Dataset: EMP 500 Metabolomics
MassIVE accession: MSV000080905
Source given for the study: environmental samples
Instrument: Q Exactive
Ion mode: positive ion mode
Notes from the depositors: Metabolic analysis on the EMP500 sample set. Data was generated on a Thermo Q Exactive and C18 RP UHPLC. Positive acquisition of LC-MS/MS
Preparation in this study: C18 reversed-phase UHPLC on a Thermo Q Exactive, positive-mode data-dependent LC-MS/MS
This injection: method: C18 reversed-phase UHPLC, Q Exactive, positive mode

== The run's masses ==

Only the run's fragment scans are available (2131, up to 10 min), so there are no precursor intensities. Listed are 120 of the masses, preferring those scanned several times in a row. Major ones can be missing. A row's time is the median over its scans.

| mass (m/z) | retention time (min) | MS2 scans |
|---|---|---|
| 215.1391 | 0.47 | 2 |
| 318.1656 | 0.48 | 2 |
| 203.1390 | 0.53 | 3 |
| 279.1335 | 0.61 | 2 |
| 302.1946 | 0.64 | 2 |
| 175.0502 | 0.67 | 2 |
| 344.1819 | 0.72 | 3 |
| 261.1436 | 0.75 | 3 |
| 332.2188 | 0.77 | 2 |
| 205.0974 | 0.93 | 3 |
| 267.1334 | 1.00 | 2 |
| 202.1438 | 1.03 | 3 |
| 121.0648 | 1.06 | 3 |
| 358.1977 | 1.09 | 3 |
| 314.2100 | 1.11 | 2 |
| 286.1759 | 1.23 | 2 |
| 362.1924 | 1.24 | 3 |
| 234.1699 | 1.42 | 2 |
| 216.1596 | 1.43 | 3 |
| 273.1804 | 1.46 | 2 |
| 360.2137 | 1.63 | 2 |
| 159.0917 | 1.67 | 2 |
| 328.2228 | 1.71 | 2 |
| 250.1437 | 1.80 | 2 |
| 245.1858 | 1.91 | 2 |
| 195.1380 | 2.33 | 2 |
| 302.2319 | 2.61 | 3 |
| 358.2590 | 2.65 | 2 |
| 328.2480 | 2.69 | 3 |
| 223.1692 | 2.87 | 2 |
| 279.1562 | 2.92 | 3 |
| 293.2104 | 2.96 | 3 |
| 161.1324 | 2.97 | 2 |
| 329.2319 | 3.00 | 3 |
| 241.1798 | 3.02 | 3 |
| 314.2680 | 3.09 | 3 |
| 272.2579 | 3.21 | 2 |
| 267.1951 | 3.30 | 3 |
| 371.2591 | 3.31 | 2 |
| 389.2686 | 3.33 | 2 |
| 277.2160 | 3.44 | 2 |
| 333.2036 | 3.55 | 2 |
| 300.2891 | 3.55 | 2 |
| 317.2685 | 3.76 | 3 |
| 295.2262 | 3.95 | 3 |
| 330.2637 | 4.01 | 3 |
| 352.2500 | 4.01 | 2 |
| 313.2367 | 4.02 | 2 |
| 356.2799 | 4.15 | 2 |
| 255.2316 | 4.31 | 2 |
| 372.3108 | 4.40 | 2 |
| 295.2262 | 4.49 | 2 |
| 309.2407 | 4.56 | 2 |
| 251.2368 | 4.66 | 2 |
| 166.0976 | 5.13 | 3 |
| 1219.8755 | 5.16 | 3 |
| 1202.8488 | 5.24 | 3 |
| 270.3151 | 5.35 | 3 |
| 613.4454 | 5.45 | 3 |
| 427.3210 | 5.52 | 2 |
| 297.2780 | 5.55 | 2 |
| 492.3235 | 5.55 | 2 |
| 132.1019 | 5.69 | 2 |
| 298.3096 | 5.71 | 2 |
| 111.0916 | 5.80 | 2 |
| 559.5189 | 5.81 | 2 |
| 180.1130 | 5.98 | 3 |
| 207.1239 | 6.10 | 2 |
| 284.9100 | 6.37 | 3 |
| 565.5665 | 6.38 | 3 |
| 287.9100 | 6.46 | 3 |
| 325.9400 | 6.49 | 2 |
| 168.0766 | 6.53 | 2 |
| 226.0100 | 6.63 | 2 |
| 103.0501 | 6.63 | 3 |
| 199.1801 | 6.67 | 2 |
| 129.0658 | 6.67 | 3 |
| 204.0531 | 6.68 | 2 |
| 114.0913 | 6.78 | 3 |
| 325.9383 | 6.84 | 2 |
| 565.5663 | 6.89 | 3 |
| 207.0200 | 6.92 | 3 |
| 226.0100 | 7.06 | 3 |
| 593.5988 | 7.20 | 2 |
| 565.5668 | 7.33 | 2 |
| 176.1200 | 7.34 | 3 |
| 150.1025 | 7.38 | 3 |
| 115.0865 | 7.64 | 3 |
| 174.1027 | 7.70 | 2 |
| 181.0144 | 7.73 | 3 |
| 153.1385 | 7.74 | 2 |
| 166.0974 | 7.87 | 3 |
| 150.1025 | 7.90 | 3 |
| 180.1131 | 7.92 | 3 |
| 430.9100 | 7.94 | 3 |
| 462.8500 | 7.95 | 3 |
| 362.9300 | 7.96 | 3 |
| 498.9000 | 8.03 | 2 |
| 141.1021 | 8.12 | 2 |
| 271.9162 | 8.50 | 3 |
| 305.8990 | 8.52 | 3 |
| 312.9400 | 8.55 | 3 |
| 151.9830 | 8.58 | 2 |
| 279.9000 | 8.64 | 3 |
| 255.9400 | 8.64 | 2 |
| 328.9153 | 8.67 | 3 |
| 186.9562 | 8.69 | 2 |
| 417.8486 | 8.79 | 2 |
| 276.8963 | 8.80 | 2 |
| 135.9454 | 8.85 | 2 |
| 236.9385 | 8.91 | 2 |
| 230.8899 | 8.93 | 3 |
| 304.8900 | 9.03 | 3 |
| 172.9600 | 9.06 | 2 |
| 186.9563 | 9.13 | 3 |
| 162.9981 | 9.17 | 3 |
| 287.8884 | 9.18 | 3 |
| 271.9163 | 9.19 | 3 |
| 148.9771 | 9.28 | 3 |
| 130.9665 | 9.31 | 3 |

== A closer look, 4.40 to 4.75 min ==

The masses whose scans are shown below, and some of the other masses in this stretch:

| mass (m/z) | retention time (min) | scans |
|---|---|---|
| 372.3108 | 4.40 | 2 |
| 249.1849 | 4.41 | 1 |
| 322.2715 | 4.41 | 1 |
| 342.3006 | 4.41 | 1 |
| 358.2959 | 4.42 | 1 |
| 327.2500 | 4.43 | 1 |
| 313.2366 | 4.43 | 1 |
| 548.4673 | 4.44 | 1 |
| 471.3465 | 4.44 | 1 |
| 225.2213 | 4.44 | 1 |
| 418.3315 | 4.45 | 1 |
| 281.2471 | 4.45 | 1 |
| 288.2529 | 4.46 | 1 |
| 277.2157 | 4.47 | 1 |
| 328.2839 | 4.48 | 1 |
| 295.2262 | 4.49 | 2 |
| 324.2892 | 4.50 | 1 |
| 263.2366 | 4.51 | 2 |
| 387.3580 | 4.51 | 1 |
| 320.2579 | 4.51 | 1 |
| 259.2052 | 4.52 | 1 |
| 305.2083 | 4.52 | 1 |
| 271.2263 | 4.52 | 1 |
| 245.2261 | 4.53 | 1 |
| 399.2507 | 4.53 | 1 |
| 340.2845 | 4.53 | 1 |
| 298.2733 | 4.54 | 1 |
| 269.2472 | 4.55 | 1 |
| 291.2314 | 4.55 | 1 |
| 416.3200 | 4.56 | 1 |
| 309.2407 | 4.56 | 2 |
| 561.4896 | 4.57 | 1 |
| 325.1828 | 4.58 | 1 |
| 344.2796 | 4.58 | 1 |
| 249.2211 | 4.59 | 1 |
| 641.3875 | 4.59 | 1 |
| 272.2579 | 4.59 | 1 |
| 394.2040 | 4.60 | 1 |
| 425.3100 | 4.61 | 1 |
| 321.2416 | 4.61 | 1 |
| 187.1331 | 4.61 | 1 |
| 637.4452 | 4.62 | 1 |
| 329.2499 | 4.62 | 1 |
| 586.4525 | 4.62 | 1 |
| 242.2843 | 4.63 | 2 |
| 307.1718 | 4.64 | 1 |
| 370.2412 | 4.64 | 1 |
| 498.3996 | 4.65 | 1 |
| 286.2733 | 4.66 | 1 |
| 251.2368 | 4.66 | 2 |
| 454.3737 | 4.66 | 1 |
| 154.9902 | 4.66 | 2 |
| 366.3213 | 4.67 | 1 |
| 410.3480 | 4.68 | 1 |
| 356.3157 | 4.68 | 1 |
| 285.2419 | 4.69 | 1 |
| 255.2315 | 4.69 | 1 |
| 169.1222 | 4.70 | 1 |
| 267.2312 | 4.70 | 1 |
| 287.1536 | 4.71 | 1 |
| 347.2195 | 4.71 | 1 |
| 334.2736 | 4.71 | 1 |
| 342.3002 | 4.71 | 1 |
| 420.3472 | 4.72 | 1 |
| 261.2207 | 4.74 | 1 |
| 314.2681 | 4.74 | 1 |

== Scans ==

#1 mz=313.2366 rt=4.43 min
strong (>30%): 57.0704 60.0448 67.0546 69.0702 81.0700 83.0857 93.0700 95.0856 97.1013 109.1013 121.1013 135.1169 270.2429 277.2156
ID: Mass differences fit 2 H2O to 277.2156. Fragments with one fitting formula: 135.1169 C10H15+, 121.1013 C9H13+, 109.1013 C8H13+, 97.1013 C7H13+, 95.0856 C7H11+, 93.0700 C7H9+, 83.0857 C6H11+, 81.0700 C6H9+, 69.0702 C5H9+, 67.0546 C5H7+, 60.0448 C2H6NO+, 57.0704 C4H9+. Formula: undetermined. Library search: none.

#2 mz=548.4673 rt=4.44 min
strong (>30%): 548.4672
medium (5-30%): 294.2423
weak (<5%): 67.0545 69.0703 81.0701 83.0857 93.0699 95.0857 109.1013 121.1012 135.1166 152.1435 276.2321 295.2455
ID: Tentative composition C34H62NO4+.
Peak assignments: 548.4672 C34H62NO4+ (precursor); 294.2423 C18H32NO2+; 276.2321 C18H30NO+; 152.1435 C10H18N+; 135.1166 C10H15+; 121.1012 C9H13+; 109.1013 C8H13+; 95.0857 C7H11+; 93.0699 C7H9+; 83.0857 C6H11+; 81.0701 C6H9+; 69.0703 C5H9+; 67.0545 C5H7+

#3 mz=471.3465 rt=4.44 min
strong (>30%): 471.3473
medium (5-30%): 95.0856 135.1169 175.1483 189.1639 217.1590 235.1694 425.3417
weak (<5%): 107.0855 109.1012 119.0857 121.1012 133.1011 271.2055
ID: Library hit: enoxolone; C30H46O4; [M+H]+; CC1(C(=O)O)CCC2(C)CCC3(C)C(=CC(=O)C4C5(C)CCC(O)C(C)(C)C5CCC43C)C2C1. Could also be CC1(C(=O)O)CCC2(C)CCC3(C)C(=C2C1)CC(=O)C1C2(C)CCC(O)C(C)(C)C2CCC13C. Compound class: Lipids and lipid-like molecules > Prenol lipids.
Peak assignments: 471.3473 C30H47O4+ (precursor); 425.3417 C29H45O2+ (loss of CH2O2); 271.2055 C19H27O+; 235.1694 C15H23O2+; 217.1590 C15H21O+; 189.1639 C14H21+; 175.1483 C13H19+; 135.1169 C10H15+; 133.1011 C10H13+; 121.1012 C9H13+; 119.0857 C9H11+; 109.1012 C8H13+; 107.0855 C8H11+; 95.0856 C7H11+

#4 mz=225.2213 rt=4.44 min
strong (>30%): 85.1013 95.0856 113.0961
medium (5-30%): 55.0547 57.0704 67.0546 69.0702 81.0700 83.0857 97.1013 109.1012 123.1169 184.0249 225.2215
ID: Composition C15H29O+; not identified further.
Peak assignments: 225.2215 C15H29O+ (precursor); 123.1169 C9H15+ (loss of C6H14O); 113.0961 C7H13O+ (loss of C8H16); 109.1012 C8H13+ (loss of C7H16O); 97.1013 C7H13+ (loss of C8H16O); 95.0856 C7H11+ (loss of C8H18O); 85.1013 C6H13+ (loss of C9H16O); 83.0857 C6H11+ (loss of C9H18O); 81.0700 C6H9+ (loss of C9H20O); 69.0702 C5H9+ (loss of C10H20O); 67.0546 C5H7+ (loss of C10H22O); 57.0704 C4H9+ (loss of C11H20O); 55.0547 C4H7+ (loss of C11H22O)

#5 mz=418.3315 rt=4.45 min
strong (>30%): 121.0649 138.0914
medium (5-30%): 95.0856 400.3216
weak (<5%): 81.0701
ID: Likely formula C26H43NO3 ([M+H]+, ion C26H44NO3+). Class: Phenols.
Peak assignments: 400.3216 C26H42NO2+ (loss of H2O); 138.0914 C8H12NO+; 121.0649 C8H9O+; 95.0856 C7H11+; 81.0701 C6H9+

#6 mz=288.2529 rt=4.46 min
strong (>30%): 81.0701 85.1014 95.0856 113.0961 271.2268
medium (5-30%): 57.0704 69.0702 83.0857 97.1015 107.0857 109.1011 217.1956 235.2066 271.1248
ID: Likely formula C16H30O3 ([M+NH4]+, ion C16H34NO3+). Class: Fatty Acyls.
Peak assignments: 271.2268 C16H31O3+ (loss of NH3); 235.2066 C16H27O+ (loss of 2 H2O + NH3); 217.1956 C16H25+; 113.0961 C7H13O+ (loss of C9H21NO2); 109.1011 C8H13+; 107.0857 C8H11+; 97.1015 C7H13+ (loss of C9H21NO3); 95.0856 C7H11+; 85.1014 C6H13+; 83.0857 C6H11+; 81.0701 C6H9+; 69.0702 C5H9+; 57.0704 C4H9+

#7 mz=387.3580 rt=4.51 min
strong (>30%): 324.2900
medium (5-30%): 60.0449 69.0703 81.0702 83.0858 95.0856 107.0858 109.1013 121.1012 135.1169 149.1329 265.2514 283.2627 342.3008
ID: Mass differences fit C2H7N to 342.3008. Tentative formulas, best first: C22H47N2O3+, score 0.52. Top candidate: [M+H]+ of C22H46N2O3. Assuming C22H47N2O3+: assigned product ions: 342.3008 C20H40NO3+, 324.2900 C20H38NO2+, 283.2627 C18H35O2+, 149.1329 C11H17+, 135.1169 C10H15+, 121.1012 C9H13+, 109.1013 C8H13+, 107.0858 C8H11+, 95.0856 C7H11+, 83.0858 C6H11+, 81.0702 C6H9+, 69.0703 C5H9+, 60.0449 C2H6NO+. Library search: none.

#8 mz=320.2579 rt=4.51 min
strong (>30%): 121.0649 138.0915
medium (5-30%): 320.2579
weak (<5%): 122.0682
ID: C20H33NO2, [M+H]+, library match (level 2). SMILES CCCCCCCCCCCC(=O)NCCc1ccc(O)cc1 The spectrum does not place double bonds or branches.
Peak assignments: 320.2579 C20H34NO2+ (precursor); 138.0915 C8H12NO+ (loss of C12H22O); 121.0649 C8H9O+ (loss of C12H25NO)

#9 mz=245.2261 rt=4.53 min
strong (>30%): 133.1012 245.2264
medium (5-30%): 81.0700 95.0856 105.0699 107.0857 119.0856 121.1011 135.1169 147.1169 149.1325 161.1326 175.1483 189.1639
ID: Composition C18H29+; not identified further.
Peak assignments: 245.2264 C18H29+ (precursor); 189.1639 C14H21+ (loss of C4H8); 175.1483 C13H19+ (loss of C5H10); 161.1326 C12H17+ (loss of C6H12); 149.1325 C11H17+ (loss of C7H12); 147.1169 C11H15+ (loss of C7H14); 135.1169 C10H15+ (loss of C8H14); 133.1012 C10H13+ (loss of C8H16); 121.1011 C9H13+ (loss of C9H16); 119.0856 C9H11+ (loss of C9H18); 107.0857 C8H11+ (loss of C10H18); 105.0699 C8H9+ (loss of C10H20); 95.0856 C7H11+ (loss of C11H18); 81.0700 C6H9+ (loss of C12H20)

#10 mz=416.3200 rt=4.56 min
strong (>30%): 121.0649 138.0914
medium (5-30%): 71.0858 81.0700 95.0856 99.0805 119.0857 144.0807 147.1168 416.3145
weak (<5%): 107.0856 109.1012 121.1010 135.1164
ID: Tentative formulas, best first: C23H46NO3S+, score 0.81. Top candidate: [M+H]+ of C23H45NO3S. Assuming C23H46NO3S+: fragment formulas: 147.1168 C11H15+, 144.0807 C10H10N+, 138.0914 C8H12NO+, 135.1164 C10H15+, 121.1010 C9H13+, 121.0649 C8H9O+, 119.0857 C9H11+, 109.1012 C8H13+, 107.0856 C8H11+, 99.0805 C6H11O+, 95.0856 C7H11+, 81.0700 C6H9+, 71.0858 C5H11+. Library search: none.

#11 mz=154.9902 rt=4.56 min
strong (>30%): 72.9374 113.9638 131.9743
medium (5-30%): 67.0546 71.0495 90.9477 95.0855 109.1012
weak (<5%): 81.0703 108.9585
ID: Reads as inorganic or metal-containing ion.

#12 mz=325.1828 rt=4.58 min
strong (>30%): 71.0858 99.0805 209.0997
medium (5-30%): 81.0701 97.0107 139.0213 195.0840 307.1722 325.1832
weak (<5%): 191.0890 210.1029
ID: Composition C18H29O3S+; not identified further.
Peak assignments: 325.1832 C18H29O3S+ (precursor); 307.1722 C18H27O2S+ (loss of H2O); 209.0997 C12H17OS+ (loss of C6H12O2); 195.0840 C11H15OS+ (loss of C7H14O2); 191.0890 C12H15S+ (loss of C6H14O3); 139.0213 C7H7OS+ (loss of C11H22O2); 99.0805 C6H11O+; 97.0107 C5H5S+; 81.0701 C6H9+; 71.0858 C5H11+

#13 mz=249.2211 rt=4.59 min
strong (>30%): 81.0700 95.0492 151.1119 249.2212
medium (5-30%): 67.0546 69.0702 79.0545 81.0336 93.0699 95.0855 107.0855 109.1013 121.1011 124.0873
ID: Composition C17H29O+; not identified further.
Peak assignments: 249.2212 C17H29O+ (precursor); 151.1119 C10H15O+ (loss of C7H14); 121.1011 C9H13+ (loss of C8H16O); 109.1013 C8H13+ (loss of C9H16O); 107.0855 C8H11+ (loss of C9H18O); 95.0855 C7H11+ (loss of C10H18O); 95.0492 C6H7O+ (loss of C11H22); 93.0699 C7H9+ (loss of C10H20O); 81.0700 C6H9+ (loss of C11H20O); 81.0336 C5H5O+ (loss of C12H24); 79.0545 C6H7+ (loss of C11H22O); 69.0702 C5H9+ (loss of C12H20O); 67.0546 C5H7+ (loss of C12H22O)

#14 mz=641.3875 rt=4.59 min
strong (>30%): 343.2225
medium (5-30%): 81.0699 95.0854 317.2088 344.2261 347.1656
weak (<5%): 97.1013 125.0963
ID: Fragments with one fitting formula: 95.0854 C7H11+, 81.0699 C6H9+. Formula: undetermined. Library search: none.

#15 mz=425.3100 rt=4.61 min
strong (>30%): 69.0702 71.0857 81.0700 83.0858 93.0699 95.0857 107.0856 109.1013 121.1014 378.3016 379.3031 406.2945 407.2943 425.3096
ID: Tentative composition C21H45O8+. The call may need more than this one scan.
Candidates for C21H44O8 [M+H]+, with the chance of each: PPG (7), CC(O)COC(C)COC(C)COC(C)COC(C)COC(C)COC(C)CO: 18%; other: 82%
Peak assignments: 425.3096 C21H45O8+ (precursor); 121.1014 C9H13+; 109.1013 C8H13+; 107.0856 C8H11+; 95.0857 C7H11+; 93.0699 C7H9+; 83.0858 C6H11+; 81.0700 C6H9+; 71.0857 C5H11+; 69.0702 C5H9+

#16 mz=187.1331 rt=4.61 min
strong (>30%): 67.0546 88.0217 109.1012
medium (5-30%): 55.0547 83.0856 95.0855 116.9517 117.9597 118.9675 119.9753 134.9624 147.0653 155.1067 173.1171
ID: Likely formula C10H18O3 ([M+H]+, ion C10H19O3+).
Candidates for C10H18O3 [M+H]+, with the chance of each: Methyl 9-oxononanoate, COC(=O)CCCCCCCC=O: 6%; methyl 2-formyloctanoate, CCCCCCC(C=O)C(=O)OC: 4%; other: 90%
Peak assignments: 173.1171 C9H17O3+ (loss of CH2); 155.1067 C9H15O2+ (loss of CH4O); 109.1012 C8H13+ (loss of C2H6O3); 95.0855 C7H11+ (loss of C3H8O3); 83.0856 C6H11+ (loss of C4H8O3); 67.0546 C5H7+ (loss of C5H12O3); 55.0547 C4H7+ (loss of C6H12O3)

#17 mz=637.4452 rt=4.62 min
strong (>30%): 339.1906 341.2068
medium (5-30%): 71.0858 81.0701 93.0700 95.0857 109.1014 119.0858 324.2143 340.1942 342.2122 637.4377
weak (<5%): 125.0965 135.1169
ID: Tentative composition C35H61N2O8+. This scan alone may not settle the call.
Peak assignments: 637.4377 C35H61N2O8+ (precursor); 341.2068 C17H29N2O5+; 339.1906 C17H27N2O5+; 135.1169 C10H15+; 125.0965 C8H13O+; 119.0858 C9H11+; 109.1014 C8H13+; 95.0857 C7H11+; 93.0700 C7H9+; 81.0701 C6H9+; 71.0858 C5H11+

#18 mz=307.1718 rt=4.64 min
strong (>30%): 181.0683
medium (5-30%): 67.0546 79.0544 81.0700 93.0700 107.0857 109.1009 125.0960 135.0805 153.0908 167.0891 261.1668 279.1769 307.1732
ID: Composition C18H27O2S+; not identified further. Class: Organooxygen compounds.
Peak assignments: 307.1732 C18H27O2S+ (precursor); 279.1769 C17H27OS+ (loss of CO); 261.1668 C17H25S+ (loss of CH2O2); 181.0683 C10H13OS+ (loss of C8H14O); 167.0891 C10H15S+ (loss of C8H12O2); 153.0908 C9H13O2+ (loss of C9H14S); 135.0805 C9H11O+ (loss of C9H16OS); 125.0960 C8H13O+ (loss of C10H14OS); 109.1009 C8H13+ (loss of C10H14O2S); 107.0857 C8H11+; 93.0700 C7H9+; 81.0700 C6H9+; 79.0544 C6H7+; 67.0546 C5H7+

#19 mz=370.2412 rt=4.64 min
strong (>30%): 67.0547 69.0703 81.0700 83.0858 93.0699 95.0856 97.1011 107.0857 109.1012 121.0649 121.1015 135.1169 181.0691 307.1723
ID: Tentative composition C20H36NO3S+.
Peak assignments: 307.1723 C18H27O2S+; 181.0691 C10H13OS+ (loss of C10H23NO2); 135.1169 C10H15+; 121.1015 C9H13+; 121.0649 C8H9O+; 109.1012 C8H13+; 107.0857 C8H11+; 97.1011 C7H13+; 95.0856 C7H11+; 93.0699 C7H9+; 83.0858 C6H11+; 81.0700 C6H9+; 69.0703 C5H9+; 67.0547 C5H7+

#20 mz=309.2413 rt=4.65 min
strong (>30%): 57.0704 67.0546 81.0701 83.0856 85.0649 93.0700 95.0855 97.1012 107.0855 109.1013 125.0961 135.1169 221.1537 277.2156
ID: Tentatively the lipid FA 18:3;O methyl ester (C19H32O3, [M+H]+).
Peak assignments: 277.2156 C18H29O2+ (loss of CH4O); 221.1537 C14H21O2+ (loss of C5H12O); 135.1169 C10H15+ (loss of C9H18O3); 125.0961 C8H13O+ (loss of C11H20O2); 109.1013 C8H13+; 107.0855 C8H11+; 97.1012 C7H13+; 95.0855 C7H11+; 93.0700 C7H9+; 85.0649 C5H9O+; 83.0856 C6H11+; 81.0701 C6H9+; 67.0546 C5H7+; 57.0704 C4H9+

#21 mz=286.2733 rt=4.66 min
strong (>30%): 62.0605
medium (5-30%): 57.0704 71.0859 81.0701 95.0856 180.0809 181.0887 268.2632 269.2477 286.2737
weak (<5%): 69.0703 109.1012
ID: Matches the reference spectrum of Pentadecanoyl Ethanolamide. Formula C17H35NO2, ion [M+H]+, structure C(CCCCCCCCCCCCC)C(=O)NCCO. In shorthand, NAE 15:0. Branching and double-bond position are not determined by this spectrum. Compound class: Organonitrogen compounds.
Peak assignments: 286.2737 C17H36NO2+ (precursor); 269.2477 C17H33O2+ (loss of NH3); 268.2632 C17H34NO+ (loss of H2O); 109.1012 C8H13+; 95.0856 C7H11+; 81.0701 C6H9+; 71.0859 C5H11+; 69.0703 C5H9+; 62.0605 C2H8NO+; 57.0704 C4H9+

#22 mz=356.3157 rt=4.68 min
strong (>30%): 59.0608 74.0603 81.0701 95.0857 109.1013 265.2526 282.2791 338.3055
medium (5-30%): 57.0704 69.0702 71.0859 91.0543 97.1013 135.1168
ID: Likely formula C21H41NO3 ([M+H]+, ion C21H42NO3+).
Peak assignments: 338.3055 C21H40NO2+ (loss of H2O); 282.2791 C18H36NO+ (loss of C3H6O2); 265.2526 C18H33O+ (loss of C3H9NO2); 135.1168 C10H15+; 109.1013 C8H13+; 97.1013 C7H13+; 95.0857 C7H11+; 91.0543 C7H7+; 81.0701 C6H9+; 74.0603 C3H8NO+; 71.0859 C5H11+; 69.0702 C5H9+; 57.0704 C4H9+

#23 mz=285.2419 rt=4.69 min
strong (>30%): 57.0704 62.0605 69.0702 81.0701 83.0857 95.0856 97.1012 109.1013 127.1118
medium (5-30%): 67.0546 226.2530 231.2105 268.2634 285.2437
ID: Composition C17H33O3+; not identified further.
Peak assignments: 285.2437 C17H33O3+ (precursor); 231.2105 C17H27+ (loss of 3 H2O); 127.1118 C8H15O+ (loss of C9H18O2); 109.1013 C8H13+ (loss of C9H20O3); 97.1012 C7H13+ (loss of C10H20O3); 95.0856 C7H11+ (loss of C10H22O3); 83.0857 C6H11+; 81.0701 C6H9+; 69.0702 C5H9+; 67.0546 C5H7+; 57.0704 C4H9+

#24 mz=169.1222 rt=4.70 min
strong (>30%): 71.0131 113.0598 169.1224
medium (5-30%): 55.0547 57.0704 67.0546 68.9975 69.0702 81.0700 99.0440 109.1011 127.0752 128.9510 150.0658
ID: Composition C10H17O2+; not identified further.
Peak assignments: 169.1224 C10H17O2+ (precursor); 127.0752 C7H11O2+ (loss of C3H6); 113.0598 C6H9O2+ (loss of C4H8); 109.1011 C8H13+ (loss of C2H4O2); 99.0440 C5H7O2+ (loss of C5H10); 81.0700 C6H9+ (loss of C4H8O2); 71.0131 C3H3O2+ (loss of C7H14); 69.0702 C5H9+ (loss of C5H8O2); 68.9975 C3HO2+ (loss of C7H16); 67.0546 C5H7+ (loss of C5H10O2); 57.0704 C4H9+ (loss of C6H8O2); 55.0547 C4H7+ (loss of C6H10O2)

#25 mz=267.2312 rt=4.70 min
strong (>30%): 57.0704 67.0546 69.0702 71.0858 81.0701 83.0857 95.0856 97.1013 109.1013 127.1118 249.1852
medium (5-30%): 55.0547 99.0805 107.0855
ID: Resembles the [M+H]+ spectrum of FA 18:1 (m/z 283.2632); the precursor differs by -CH4. That gives C17H30O2 ([M+H]+). The formula is firmer than the structure.
Peak assignments: 127.1118 C8H15O+ (loss of C9H16O); 109.1013 C8H13+ (loss of C9H18O2); 107.0855 C8H11+ (loss of C9H20O2); 99.0805 C6H11O+ (loss of C11H20O); 97.1013 C7H13+ (loss of C10H18O2); 95.0856 C7H11+ (loss of C10H20O2); 83.0857 C6H11+ (loss of C11H20O2); 81.0701 C6H9+ (loss of C11H22O2); 71.0858 C5H11+ (loss of C12H20O2); 69.0702 C5H9+ (loss of C12H22O2); 67.0546 C5H7+; 57.0704 C4H9+; 55.0547 C4H7+

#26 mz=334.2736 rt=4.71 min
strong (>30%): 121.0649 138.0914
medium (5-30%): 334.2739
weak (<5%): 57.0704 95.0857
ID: Tentative composition C21H36NO2+.
Peak assignments: 334.2739 C21H36NO2+ (precursor); 138.0914 C8H12NO+ (loss of C13H24O); 121.0649 C8H9O+; 95.0857 C7H11+; 57.0704 C4H9+

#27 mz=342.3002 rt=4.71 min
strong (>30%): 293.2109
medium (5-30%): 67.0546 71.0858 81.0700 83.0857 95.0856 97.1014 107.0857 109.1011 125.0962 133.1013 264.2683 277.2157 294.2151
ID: Likely formula C20H36O3 ([M+NH4]+, ion C20H40NO3+).
Peak assignments: 264.2683 C18H34N+ (loss of C2H6O3); 133.1013 C10H13+; 125.0962 C8H13O+; 109.1011 C8H13+; 107.0857 C8H11+; 97.1014 C7H13+; 95.0856 C7H11+; 83.0857 C6H11+; 81.0700 C6H9+; 71.0858 C5H11+; 67.0546 C5H7+

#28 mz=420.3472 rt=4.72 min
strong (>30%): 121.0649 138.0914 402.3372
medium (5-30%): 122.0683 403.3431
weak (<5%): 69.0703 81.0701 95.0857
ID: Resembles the [M+H]+ spectrum of 3-hydroxyhexadecanoyl tyramine (CCCCCCCCCCCCCC(O)CC(=O)NCCc1ccc(O)cc1, m/z 392.3159); the precursor differs by +C2H4. Likely C26H45NO3, observed as [M+H]+. Likely change: C2H4 more (chain two carbons longer, or two methyls). Treat the relationship as a lead only.
Peak assignments: 402.3372 C26H44NO2+ (loss of H2O); 138.0914 C8H12NO+; 121.0649 C8H9O+; 95.0857 C7H11+; 81.0701 C6H9+; 69.0703 C5H9+

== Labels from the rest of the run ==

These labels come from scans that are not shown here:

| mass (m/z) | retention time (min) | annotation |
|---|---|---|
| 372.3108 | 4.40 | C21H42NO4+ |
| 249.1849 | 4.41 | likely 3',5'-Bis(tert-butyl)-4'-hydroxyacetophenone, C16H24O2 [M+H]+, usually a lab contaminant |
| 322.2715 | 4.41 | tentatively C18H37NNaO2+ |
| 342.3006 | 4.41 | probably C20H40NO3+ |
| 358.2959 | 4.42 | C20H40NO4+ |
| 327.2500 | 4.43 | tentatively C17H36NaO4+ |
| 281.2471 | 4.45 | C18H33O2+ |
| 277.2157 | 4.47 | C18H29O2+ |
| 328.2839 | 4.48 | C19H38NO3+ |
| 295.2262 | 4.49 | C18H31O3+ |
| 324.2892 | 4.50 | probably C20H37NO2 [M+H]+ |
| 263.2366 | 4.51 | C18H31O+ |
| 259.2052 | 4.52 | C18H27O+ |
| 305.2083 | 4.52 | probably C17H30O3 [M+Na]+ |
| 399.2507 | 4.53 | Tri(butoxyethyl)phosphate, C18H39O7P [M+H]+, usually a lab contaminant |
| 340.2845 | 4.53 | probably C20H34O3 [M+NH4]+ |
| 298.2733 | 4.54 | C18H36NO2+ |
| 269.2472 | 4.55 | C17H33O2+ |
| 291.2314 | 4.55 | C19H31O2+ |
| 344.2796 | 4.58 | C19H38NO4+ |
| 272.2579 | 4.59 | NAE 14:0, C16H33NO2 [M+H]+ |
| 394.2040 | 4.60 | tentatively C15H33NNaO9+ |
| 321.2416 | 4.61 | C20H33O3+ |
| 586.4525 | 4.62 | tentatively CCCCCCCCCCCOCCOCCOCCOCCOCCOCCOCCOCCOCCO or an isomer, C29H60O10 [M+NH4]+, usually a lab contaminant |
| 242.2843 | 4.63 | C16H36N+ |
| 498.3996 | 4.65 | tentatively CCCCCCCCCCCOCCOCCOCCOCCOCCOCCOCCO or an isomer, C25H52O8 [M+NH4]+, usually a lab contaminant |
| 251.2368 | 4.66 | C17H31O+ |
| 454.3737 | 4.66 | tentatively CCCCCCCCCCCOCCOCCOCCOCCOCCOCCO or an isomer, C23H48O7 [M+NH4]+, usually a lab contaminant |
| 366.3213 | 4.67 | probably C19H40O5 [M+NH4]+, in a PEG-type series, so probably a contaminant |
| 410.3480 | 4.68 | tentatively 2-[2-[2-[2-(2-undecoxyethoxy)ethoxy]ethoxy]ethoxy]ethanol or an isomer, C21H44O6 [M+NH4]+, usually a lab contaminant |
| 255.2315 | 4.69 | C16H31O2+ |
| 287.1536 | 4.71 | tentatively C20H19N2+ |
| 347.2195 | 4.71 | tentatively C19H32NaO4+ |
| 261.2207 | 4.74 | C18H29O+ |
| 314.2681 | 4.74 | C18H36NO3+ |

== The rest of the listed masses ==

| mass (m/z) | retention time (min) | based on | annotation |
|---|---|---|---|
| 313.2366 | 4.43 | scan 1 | not assigned |
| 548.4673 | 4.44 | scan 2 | tentatively C34H62NO4+ |
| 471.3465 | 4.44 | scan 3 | putatively enoxolone or an isomer, C30H46O4 [M+H]+ |
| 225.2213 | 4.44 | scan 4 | C15H29O+ |
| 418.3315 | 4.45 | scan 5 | probably C26H43NO3 [M+H]+ |
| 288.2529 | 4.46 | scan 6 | probably C16H30O3 [M+NH4]+ |
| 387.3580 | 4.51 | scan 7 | not assigned |
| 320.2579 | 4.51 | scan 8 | putatively CCCCCCCCCCCC(=O)NCCc1ccc(O)cc1 or an isomer, C20H33NO2 [M+H]+ |
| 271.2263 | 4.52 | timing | probably [M+H]+ of the molecule that gives 288.2529 (C16H30O3) |
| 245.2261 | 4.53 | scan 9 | C18H29+ |
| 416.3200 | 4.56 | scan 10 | not assigned |
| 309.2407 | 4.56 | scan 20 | tentatively FA 18:3;O methyl ester, C19H32O3 [M+H]+ |
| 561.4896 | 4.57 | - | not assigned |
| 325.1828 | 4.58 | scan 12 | C18H29O3S+ |
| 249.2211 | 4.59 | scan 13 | C17H29O+ |
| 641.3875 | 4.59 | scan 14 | not assigned |
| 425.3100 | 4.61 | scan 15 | tentatively C21H45O8+ |
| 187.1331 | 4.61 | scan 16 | probably C10H18O3 [M+H]+ |
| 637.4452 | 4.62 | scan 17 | tentatively C35H61N2O8+ |
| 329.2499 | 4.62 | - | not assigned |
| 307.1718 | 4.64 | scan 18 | C18H27O2S+ |
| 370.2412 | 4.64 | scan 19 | tentatively C20H36NO3S+ |
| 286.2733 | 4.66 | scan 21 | putatively Pentadecanoyl Ethanolamide or an isomer, C17H35NO2 [M+H]+ |
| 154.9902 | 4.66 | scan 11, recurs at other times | probably an inorganic or metal-containing ion (perhaps background, or a peak's tail) |
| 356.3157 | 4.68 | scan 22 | probably C21H41NO3 [M+H]+ |
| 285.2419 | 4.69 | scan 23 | C17H33O3+ |
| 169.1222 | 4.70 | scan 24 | C10H17O2+ |
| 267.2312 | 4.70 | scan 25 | probably C17H30O2 [M+H]+ |
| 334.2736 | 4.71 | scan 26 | tentatively C21H36NO2+ |
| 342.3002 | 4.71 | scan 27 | probably C20H36O3 [M+NH4]+ |
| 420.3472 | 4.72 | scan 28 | probably C26H45NO3 [M+H]+ |

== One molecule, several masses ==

- At 4.46 min, 2 masses probably come from one molecule, C16H30O3: 288.2529 [M+NH4]+ and 271.2263 [M+H]+.